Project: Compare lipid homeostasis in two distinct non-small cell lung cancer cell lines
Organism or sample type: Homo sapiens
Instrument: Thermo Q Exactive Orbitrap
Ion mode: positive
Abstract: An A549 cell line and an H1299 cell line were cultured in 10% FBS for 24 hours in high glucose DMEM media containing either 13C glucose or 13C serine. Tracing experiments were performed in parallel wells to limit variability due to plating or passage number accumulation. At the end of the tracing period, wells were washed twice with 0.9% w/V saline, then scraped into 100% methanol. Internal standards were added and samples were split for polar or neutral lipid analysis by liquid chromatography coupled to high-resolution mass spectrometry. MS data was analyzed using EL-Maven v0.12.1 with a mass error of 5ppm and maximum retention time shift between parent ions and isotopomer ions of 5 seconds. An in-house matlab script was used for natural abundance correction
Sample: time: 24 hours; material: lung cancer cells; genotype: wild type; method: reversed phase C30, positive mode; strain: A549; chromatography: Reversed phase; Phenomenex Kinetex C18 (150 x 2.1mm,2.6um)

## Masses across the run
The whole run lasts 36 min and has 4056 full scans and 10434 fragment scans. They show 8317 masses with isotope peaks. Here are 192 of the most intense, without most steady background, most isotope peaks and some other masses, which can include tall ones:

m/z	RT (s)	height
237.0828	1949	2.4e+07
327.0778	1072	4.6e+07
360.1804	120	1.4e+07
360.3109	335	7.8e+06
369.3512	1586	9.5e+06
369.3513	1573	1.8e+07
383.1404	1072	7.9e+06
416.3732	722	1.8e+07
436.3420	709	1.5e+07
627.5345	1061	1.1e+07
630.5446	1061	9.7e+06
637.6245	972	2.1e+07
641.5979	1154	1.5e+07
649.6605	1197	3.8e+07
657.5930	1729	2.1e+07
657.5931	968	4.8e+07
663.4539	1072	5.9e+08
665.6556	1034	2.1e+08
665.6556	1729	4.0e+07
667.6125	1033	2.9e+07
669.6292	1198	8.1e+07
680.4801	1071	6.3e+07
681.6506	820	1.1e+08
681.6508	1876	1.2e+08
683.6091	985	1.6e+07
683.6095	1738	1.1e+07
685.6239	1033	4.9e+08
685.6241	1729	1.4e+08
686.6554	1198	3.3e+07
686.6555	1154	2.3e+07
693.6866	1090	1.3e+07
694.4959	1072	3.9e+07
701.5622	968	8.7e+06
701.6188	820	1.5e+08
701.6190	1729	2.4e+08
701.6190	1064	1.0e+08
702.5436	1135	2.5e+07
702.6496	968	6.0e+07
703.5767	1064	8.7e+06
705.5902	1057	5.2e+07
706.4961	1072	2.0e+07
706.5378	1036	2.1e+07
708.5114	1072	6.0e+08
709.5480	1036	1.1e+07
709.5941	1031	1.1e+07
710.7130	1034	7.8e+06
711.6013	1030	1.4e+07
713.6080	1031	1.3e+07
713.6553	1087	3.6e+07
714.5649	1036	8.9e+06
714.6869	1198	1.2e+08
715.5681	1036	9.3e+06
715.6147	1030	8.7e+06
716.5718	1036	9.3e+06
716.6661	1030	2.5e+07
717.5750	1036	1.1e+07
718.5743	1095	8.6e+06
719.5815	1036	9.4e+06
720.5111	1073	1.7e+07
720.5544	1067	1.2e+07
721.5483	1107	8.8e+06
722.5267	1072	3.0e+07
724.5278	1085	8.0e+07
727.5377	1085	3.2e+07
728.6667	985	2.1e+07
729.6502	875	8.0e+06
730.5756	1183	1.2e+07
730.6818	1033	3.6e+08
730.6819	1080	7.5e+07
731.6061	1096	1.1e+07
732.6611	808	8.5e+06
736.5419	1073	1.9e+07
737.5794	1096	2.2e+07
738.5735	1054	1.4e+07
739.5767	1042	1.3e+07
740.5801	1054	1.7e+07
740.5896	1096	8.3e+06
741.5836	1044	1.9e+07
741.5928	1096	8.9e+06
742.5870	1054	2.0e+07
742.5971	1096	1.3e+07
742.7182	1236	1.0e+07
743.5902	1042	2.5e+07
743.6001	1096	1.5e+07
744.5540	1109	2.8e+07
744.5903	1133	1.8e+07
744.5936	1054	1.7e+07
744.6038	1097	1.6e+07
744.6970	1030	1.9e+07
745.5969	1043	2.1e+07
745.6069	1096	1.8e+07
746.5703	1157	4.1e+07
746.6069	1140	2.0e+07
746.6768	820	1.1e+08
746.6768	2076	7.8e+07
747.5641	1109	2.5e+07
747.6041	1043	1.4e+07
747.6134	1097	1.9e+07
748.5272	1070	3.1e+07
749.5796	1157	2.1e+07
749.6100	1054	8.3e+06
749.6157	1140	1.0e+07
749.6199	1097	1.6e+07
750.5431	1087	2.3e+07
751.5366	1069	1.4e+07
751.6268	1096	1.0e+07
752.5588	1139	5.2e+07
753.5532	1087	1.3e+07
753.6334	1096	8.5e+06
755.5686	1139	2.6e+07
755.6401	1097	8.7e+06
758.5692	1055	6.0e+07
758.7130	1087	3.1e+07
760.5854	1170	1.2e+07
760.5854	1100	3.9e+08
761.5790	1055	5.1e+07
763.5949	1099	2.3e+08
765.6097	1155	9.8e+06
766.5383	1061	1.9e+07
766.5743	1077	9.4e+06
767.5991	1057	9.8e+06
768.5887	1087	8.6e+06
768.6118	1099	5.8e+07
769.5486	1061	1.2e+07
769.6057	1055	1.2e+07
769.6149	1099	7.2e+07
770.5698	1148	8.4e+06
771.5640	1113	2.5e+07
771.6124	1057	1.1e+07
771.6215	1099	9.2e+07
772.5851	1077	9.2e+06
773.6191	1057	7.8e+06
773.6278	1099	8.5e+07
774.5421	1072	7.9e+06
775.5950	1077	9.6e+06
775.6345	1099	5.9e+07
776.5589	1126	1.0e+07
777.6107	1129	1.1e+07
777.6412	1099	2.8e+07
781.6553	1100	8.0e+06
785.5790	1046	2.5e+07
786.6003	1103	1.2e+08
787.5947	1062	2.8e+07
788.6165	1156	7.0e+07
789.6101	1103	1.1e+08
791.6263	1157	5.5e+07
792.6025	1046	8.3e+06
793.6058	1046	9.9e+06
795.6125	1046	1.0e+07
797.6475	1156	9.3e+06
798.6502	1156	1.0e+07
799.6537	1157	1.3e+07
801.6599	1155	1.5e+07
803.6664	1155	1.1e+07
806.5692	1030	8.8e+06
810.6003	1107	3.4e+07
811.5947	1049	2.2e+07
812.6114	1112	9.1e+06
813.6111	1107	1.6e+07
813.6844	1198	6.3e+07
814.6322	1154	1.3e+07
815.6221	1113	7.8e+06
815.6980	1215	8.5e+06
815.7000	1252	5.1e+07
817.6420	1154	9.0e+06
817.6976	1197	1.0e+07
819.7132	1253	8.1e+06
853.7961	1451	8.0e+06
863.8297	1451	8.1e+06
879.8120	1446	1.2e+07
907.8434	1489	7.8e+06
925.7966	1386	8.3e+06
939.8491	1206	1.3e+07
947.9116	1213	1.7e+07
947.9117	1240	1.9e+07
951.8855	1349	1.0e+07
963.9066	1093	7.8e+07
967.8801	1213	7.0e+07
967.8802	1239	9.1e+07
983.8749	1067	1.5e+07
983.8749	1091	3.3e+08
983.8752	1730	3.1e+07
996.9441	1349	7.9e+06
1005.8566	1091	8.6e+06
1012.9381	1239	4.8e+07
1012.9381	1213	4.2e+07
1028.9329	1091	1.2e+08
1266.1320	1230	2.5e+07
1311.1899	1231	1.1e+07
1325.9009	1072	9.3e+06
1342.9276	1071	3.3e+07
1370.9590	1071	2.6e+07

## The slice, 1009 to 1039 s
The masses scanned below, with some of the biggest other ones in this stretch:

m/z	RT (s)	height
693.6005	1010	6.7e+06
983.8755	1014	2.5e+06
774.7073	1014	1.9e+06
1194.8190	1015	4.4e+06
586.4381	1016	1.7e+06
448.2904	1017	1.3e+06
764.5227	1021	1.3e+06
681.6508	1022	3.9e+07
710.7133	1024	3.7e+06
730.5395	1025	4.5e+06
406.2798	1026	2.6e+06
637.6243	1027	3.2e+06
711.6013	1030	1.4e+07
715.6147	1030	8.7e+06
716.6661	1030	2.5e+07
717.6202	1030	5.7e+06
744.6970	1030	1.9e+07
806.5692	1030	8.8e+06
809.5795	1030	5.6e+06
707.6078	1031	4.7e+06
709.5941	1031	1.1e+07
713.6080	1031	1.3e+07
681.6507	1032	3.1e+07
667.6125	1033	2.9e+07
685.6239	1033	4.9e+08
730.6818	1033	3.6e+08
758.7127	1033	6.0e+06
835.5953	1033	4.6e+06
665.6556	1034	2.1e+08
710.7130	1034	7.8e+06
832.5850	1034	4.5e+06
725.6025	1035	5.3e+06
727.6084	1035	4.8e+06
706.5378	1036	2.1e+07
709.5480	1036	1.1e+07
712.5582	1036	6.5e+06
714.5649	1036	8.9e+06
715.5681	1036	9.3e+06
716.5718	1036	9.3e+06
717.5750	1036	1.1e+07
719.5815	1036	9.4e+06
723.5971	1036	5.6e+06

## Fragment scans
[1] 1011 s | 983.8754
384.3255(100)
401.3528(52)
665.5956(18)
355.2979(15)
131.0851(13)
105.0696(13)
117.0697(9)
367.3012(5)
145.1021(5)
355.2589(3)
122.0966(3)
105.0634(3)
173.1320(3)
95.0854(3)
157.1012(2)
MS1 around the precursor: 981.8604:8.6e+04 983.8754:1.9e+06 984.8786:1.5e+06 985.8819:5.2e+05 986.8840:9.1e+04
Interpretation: Fragments with one fitting formula: 131.0851 C10H11+, 117.0697 C9H9+, 105.0696 C8H9+. No confident formula. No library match.

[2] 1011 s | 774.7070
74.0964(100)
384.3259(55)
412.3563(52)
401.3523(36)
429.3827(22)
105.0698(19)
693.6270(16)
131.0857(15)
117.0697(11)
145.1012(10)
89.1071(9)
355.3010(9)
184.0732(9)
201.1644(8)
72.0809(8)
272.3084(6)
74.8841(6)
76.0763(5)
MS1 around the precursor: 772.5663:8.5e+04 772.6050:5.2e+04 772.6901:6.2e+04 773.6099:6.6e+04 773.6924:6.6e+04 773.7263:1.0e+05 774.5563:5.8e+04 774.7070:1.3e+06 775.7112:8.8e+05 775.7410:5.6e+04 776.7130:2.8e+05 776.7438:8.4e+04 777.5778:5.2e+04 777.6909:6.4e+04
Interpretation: Fragments with one fitting formula: 145.1012 C11H13+, 131.0857 C10H11+, 117.0697 C9H9+, 105.0698 C8H9+, 89.1071 C4H13N2+, 76.0763 C3H10NO+, 74.0964 C4H12N+, 72.0809 C4H10N+. No confident formula. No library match.

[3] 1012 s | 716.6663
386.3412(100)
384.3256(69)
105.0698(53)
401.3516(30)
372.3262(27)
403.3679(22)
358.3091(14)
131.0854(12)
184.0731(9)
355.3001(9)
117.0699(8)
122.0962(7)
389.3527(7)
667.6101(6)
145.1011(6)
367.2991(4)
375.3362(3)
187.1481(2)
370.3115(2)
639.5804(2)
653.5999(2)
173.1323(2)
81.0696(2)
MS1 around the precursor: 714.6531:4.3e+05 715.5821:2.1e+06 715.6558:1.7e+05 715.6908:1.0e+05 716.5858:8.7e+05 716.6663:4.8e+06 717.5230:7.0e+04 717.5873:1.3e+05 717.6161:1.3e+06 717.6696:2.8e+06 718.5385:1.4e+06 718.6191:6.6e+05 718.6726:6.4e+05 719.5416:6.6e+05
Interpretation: Fragments with one fitting formula: 145.1011 C11H13+, 131.0854 C10H11+, 122.0962 C8H12N+, 117.0699 C9H9+, 105.0698 C8H9+. Candidate ion formulas, none certain: C45H86N3O3+, score 0.37. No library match.

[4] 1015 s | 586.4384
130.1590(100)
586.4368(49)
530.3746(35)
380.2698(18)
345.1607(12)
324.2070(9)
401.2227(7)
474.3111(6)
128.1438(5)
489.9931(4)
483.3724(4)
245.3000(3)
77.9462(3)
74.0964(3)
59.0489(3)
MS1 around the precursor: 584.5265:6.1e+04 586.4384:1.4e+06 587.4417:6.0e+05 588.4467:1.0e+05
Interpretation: Best ion formula, uncertain: C36H61NO3P+.
Peaks: m/z 128.1438 C8H18N+; m/z 130.1590 C8H20N+; m/z 345.1607 C20H26O3P+; m/z 401.2227 C24H34O3P+ (C12H27N lost); m/z 474.3111 C28H45NO3P+ (C8H16 lost); m/z 530.3746 C32H53NO3P+ (C4H8 lost); m/z 586.4368 C36H61NO3P+ precursor

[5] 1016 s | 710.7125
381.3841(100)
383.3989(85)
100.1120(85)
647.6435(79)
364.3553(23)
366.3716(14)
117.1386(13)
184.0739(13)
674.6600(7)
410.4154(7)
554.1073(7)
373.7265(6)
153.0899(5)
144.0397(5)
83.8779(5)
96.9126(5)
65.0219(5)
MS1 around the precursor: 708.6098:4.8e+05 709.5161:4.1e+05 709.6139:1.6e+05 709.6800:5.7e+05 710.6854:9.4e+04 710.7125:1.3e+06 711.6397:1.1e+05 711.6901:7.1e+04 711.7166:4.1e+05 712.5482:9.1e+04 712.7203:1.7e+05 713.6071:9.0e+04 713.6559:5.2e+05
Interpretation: Fragments with one fitting formula: 117.1386 C6H17N2+, 100.1120 C6H14N+. No confident formula. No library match.

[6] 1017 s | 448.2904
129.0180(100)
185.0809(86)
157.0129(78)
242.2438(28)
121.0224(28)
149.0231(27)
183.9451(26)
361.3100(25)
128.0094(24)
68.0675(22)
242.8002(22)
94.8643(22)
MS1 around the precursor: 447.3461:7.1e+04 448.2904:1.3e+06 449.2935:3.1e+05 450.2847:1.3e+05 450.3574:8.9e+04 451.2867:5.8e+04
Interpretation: Best ion formula, uncertain: C22H42NO8+.
Peaks: m/z 128.0094 C5H4O4+•; m/z 129.0180 C5H5O4+; m/z 149.0231 C8H5O3+; m/z 157.0129 C6H5O5+; m/z 185.0809 C9H13O4+
Candidates for C22H38O8 [M+NH4]+, with the chance of each: 2-(2-hexadecanoyloxy-2-oxoethyl)-2-hydroxybutanedioic acid, CCCCCCCCCCCCCCCC(=O)OC(=O)CC(O)(CC(=O)O)C(=O)O: 0.09; 2-hexadecanoyloxypropane-1,2,3-tricarboxylic acid, CCCCCCCCCCCCCCCC(=O)OC(CC(=O)O)(CC(=O)O)C(=O)O: 0.03; none of these: 0.88

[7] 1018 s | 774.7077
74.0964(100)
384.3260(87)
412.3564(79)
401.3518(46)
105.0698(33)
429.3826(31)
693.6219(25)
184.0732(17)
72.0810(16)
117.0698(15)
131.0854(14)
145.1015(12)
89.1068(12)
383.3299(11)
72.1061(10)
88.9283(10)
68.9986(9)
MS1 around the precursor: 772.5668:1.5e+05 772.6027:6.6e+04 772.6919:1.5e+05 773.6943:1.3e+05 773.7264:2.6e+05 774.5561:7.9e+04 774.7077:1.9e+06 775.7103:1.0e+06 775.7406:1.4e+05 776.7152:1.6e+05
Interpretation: Fragments with one fitting formula: 145.1015 C11H13+, 131.0854 C10H11+, 117.0698 C9H9+, 105.0698 C8H9+, 89.1068 C4H13N2+, 74.0964 C4H12N+, 72.0810 C4H10N+. No confident formula. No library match.

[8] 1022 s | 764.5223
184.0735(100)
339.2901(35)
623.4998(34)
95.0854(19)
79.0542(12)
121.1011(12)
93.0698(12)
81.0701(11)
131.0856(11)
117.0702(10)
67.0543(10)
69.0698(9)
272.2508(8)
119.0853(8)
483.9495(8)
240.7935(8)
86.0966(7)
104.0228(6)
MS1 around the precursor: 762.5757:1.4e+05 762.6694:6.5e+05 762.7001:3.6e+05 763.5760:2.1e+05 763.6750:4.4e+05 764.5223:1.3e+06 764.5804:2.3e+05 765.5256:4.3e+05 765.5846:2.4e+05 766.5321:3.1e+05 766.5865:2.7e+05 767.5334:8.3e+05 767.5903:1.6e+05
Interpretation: Ion formula C43H75NO8P+; adduct and structure open. Class: Glycerophospholipids. This scan alone may not settle the call.
Peaks: m/z 67.0543 C5H7+; m/z 69.0698 C5H9+; m/z 79.0542 C6H7+; m/z 81.0701 C6H9+; m/z 86.0966 C5H12N+; m/z 93.0698 C7H9+; m/z 95.0854 C7H11+; m/z 117.0702 C9H9+; m/z 119.0853 C9H11+; m/z 121.1011 C9H13+; m/z 131.0856 C10H11+; m/z 184.0735 C5H15NO4P+; m/z 339.2901 C21H39O3+

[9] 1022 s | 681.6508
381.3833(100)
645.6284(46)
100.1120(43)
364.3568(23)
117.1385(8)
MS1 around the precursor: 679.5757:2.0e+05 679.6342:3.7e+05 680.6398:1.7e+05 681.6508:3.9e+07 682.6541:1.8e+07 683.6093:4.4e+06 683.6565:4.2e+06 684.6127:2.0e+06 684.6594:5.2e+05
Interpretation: Ion formula C42H85N2O4+; adduct and structure open. Class: Fatty Acyls.
Peaks: m/z 100.1120 C6H14N+; m/z 117.1385 C6H17N2+; m/z 364.3568 C24H46NO+; m/z 381.3833 C24H49N2O+; m/z 645.6284 C42H81N2O2+ (2 H2O lost)

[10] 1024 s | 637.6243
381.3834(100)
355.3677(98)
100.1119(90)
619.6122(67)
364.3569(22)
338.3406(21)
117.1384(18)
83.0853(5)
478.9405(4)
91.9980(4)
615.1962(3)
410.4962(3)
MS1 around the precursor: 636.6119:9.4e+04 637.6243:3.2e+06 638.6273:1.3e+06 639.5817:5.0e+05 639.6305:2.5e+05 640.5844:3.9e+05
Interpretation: Ion C40H81N2O3+, likely [M+H]+ of C40H80N2O3; structure open. Class: Fatty Acyls.
Peaks: m/z 83.0853 C6H11+; m/z 100.1119 C6H14N+; m/z 117.1384 C6H17N2+; m/z 338.3406 C22H44NO+; m/z 355.3677 C22H47N2O+; m/z 364.3569 C24H46NO+; m/z 381.3834 C24H49N2O+; m/z 619.6122 C40H79N2O2+ (H2O lost)

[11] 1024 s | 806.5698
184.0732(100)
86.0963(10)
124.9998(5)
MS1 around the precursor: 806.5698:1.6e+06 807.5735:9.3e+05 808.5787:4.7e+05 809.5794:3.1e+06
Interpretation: Fragments are those of a phosphatidylcholine. Mass fits PC 38:6, C46H80NO8P, as [M+H]+.
Peaks: m/z 86.0963 C5H12N+; m/z 124.9998 C2H6O4P+; m/z 184.0732 C5H15NO4P+

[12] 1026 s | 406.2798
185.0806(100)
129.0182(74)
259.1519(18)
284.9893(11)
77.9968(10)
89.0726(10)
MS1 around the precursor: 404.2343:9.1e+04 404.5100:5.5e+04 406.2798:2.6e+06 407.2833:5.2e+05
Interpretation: Ion C20H40NO7+, likely [M+NH4]+ of C20H36O7; structure open. Class: Carboxylic acids and derivatives.
Peaks: m/z 129.0182 C5H5O4+; m/z 185.0806 C9H13O4+
Candidates for C20H36O7 [M+NH4]+, with the chance of each: CCCCCCOC(=O)C(O)(CC(=O)OCCCC)CC(=O)OCCCC: 0.28; CCCCCCOC(=O)CC(O)(CC(=O)OCCCC)C(=O)OCCCC (in silico): 0.15; tributyl 2-ethoxypropane-1,2,3-tricarboxylate, CCCCOC(=O)CC(CC(=O)OCCCC)(OCC)C(=O)OCCCC: 0.04; none of these: 0.53

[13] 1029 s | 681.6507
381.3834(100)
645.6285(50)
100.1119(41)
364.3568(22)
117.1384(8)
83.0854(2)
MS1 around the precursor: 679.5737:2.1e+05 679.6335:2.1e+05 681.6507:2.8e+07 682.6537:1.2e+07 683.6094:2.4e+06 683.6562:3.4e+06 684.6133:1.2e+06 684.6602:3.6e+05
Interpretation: Ion formula C42H85N2O4+; adduct and structure open. Class: Fatty Acyls.
Peaks: m/z 100.1119 C6H14N+; m/z 117.1384 C6H17N2+; m/z 364.3568 C24H46NO+; m/z 381.3834 C24H49N2O+; m/z 645.6285 C42H81N2O2+ (2 H2O lost)

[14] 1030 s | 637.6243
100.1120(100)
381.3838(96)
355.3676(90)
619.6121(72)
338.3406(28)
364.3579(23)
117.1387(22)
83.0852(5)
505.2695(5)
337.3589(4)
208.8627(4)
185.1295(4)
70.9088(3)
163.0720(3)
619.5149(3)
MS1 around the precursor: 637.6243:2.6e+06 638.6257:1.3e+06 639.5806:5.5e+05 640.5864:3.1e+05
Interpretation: Ion C40H81N2O3+, likely [M+H]+ of C40H80N2O3; structure open. Class: Fatty Acyls.
Peaks: m/z 83.0852 C6H11+; m/z 100.1120 C6H14N+; m/z 117.1387 C6H17N2+; m/z 337.3589 C22H45N2+; m/z 338.3406 C22H44NO+; m/z 355.3676 C22H47N2O+; m/z 364.3579 C24H46NO+; m/z 381.3838 C24H49N2O+; m/z 619.6121 C40H79N2O2+ (H2O lost)

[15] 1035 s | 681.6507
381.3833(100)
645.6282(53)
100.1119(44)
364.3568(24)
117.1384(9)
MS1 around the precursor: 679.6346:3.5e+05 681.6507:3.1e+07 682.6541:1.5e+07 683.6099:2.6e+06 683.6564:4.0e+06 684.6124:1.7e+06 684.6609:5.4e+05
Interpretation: Ion formula C42H85N2O4+; adduct and structure open. Class: Fatty Acyls.
Peaks: m/z 100.1119 C6H14N+; m/z 117.1384 C6H17N2+; m/z 364.3568 C24H46NO+; m/z 381.3833 C24H49N2O+; m/z 645.6282 C42H81N2O2+ (2 H2O lost)

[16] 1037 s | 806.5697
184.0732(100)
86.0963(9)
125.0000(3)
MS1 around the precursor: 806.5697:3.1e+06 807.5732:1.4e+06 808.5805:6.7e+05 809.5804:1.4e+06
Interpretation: PC 38:6, C46H80NO8P, [M+H]+; phosphatidylcholine by its class-specific fragments.
Peaks: m/z 86.0963 C5H12N+; m/z 184.0732 C5H15NO4P+

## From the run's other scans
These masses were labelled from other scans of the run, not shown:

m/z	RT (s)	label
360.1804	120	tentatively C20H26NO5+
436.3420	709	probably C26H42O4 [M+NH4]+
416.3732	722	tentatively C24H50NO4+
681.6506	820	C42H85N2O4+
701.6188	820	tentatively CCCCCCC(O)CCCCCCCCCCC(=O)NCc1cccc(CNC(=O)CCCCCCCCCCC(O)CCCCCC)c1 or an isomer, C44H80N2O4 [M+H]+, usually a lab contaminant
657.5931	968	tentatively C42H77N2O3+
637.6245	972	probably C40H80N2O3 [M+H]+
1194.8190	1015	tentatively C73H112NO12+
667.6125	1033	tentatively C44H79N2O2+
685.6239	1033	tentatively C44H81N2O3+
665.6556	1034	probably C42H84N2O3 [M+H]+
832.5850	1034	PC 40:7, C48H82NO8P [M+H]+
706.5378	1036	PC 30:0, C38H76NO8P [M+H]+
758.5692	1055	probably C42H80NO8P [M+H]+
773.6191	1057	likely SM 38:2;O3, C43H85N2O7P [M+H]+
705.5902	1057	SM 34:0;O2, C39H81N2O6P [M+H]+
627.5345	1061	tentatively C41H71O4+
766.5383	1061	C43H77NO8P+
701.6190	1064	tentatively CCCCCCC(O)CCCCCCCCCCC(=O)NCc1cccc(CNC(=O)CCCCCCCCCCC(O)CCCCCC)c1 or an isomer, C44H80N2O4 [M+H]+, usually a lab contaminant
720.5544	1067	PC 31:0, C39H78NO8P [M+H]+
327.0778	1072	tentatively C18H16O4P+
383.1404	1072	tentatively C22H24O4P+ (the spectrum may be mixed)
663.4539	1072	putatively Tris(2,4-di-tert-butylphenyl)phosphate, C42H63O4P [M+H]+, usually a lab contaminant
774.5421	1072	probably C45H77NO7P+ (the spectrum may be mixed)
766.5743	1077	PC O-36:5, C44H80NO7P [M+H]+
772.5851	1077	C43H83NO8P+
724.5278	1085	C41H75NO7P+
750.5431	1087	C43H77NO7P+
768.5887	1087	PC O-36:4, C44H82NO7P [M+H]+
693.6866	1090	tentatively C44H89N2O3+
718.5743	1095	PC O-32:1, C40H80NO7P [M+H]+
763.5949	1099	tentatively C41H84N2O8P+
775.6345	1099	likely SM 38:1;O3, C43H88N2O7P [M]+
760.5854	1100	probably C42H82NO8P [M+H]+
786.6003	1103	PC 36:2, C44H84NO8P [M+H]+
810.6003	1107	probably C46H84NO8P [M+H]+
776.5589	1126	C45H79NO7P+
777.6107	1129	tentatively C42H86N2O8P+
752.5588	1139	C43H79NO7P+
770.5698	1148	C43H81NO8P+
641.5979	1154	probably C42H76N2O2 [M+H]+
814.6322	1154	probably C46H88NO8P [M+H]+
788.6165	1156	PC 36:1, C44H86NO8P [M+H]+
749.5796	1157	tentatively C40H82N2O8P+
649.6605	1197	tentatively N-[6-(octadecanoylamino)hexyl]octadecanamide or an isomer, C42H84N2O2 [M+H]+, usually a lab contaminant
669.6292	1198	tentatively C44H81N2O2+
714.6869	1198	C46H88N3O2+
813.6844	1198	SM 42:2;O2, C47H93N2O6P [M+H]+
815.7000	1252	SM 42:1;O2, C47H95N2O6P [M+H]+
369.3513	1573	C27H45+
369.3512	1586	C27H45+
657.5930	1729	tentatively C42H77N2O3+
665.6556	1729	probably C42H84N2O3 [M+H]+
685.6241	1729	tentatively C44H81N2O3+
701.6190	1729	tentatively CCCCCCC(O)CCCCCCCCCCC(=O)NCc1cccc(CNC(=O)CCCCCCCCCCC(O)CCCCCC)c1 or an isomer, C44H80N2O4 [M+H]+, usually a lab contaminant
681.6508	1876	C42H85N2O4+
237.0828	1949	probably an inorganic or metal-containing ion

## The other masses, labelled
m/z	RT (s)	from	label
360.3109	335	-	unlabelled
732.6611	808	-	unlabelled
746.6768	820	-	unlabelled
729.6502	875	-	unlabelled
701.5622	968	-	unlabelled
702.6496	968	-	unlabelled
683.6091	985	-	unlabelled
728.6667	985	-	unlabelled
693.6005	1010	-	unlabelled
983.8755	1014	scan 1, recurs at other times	unlabelled (perhaps background, or a peak's tail)
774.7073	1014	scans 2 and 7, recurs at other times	unlabelled (perhaps background, or a peak's tail)
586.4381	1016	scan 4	tentatively C36H61NO3P+
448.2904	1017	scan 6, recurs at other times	tentatively C22H42NO8+ (perhaps background, or a peak's tail)
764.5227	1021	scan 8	probably C43H75NO8P+
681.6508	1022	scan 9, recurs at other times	C42H85N2O4+ (perhaps background, or a peak's tail)
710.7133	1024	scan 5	unlabelled
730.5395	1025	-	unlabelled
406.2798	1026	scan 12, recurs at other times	probably C20H36O7 [M+NH4]+ (perhaps background, or a peak's tail)
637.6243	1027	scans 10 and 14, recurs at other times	probably C40H80N2O3 [M+H]+ (perhaps background, or a peak's tail)
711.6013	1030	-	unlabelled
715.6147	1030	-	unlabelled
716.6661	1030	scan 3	unlabelled
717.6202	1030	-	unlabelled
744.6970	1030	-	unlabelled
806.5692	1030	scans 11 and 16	PC 38:6, C46H80NO8P [M+H]+
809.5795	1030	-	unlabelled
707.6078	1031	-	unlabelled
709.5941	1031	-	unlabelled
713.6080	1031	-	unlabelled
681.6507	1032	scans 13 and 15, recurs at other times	C42H85N2O4+ (perhaps background, or a peak's tail)
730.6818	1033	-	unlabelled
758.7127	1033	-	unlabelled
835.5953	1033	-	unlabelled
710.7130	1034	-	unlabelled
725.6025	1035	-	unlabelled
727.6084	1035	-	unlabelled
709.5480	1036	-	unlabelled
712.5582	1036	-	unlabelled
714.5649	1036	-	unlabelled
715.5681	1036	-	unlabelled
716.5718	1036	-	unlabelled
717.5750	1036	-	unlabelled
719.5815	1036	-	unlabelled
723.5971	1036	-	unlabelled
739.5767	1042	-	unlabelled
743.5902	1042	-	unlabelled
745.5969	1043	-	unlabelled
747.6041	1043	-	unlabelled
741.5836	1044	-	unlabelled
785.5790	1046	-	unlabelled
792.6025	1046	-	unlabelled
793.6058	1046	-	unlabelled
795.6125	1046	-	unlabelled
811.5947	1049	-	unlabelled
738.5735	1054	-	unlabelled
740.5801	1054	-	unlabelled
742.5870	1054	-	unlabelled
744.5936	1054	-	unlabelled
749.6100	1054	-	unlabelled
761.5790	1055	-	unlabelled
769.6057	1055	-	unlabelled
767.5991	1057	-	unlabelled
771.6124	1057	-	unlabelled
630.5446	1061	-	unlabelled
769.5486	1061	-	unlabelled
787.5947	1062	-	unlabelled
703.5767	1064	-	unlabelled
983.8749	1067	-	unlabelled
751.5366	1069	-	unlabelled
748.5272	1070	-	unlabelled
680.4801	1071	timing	probably [M+NH4]+ of the molecule that gives 663.4539 (putatively Tris(2,4-di-tert-butylphenyl)phosphate), usually a lab contaminant
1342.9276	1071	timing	probably [2M+NH4]+ of the molecule that gives 663.4539 (putatively Tris(2,4-di-tert-butylphenyl)phosphate), usually a lab contaminant
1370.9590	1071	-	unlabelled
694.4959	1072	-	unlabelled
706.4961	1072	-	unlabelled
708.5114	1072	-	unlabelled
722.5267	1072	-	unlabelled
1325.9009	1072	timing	probably [2M+H]+ of the molecule that gives 663.4539 (putatively Tris(2,4-di-tert-butylphenyl)phosphate), usually a lab contaminant
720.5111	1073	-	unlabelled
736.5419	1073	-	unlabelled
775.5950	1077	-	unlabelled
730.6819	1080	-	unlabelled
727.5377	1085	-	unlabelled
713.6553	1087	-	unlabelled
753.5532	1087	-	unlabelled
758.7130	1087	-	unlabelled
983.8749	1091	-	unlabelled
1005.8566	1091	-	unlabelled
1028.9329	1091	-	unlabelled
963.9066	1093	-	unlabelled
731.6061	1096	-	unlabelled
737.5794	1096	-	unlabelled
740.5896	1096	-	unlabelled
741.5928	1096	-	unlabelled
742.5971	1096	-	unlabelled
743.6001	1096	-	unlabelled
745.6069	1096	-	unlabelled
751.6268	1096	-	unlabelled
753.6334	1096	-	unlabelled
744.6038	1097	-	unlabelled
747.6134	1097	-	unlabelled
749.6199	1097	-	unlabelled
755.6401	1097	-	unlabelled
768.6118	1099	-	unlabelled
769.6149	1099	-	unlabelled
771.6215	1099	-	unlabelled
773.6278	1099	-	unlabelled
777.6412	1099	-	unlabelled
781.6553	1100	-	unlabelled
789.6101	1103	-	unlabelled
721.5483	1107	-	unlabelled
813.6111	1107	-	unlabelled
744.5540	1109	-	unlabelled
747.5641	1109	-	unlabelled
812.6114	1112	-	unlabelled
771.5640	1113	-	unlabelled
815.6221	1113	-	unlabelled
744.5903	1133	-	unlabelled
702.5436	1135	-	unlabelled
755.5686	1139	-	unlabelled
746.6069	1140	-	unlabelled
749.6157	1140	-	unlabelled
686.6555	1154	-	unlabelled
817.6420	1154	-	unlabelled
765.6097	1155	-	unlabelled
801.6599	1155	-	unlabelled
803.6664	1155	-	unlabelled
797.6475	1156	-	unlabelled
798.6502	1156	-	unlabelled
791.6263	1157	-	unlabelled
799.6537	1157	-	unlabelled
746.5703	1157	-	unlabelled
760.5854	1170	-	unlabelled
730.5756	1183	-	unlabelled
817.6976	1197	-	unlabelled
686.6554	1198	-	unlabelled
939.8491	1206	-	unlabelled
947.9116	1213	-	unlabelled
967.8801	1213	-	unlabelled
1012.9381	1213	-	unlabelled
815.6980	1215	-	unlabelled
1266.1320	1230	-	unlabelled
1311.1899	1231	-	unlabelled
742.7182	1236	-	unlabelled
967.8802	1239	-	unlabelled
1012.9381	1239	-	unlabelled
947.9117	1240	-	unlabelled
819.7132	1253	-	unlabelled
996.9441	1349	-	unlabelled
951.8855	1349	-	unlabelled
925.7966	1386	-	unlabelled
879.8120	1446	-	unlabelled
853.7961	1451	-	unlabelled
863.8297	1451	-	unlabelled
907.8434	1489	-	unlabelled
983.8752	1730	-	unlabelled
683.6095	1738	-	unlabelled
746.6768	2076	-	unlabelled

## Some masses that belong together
- At 1072 s, 4 masses probably come from one molecule, putatively Tris(2,4-di-tert-butylphenyl)phosphate (C42H63O4P), usually a lab contaminant: 663.4539 [M+H]+, 680.4801 [M+NH4]+, 1325.9009 [2M+H]+ and 1342.9276 [2M+NH4]+.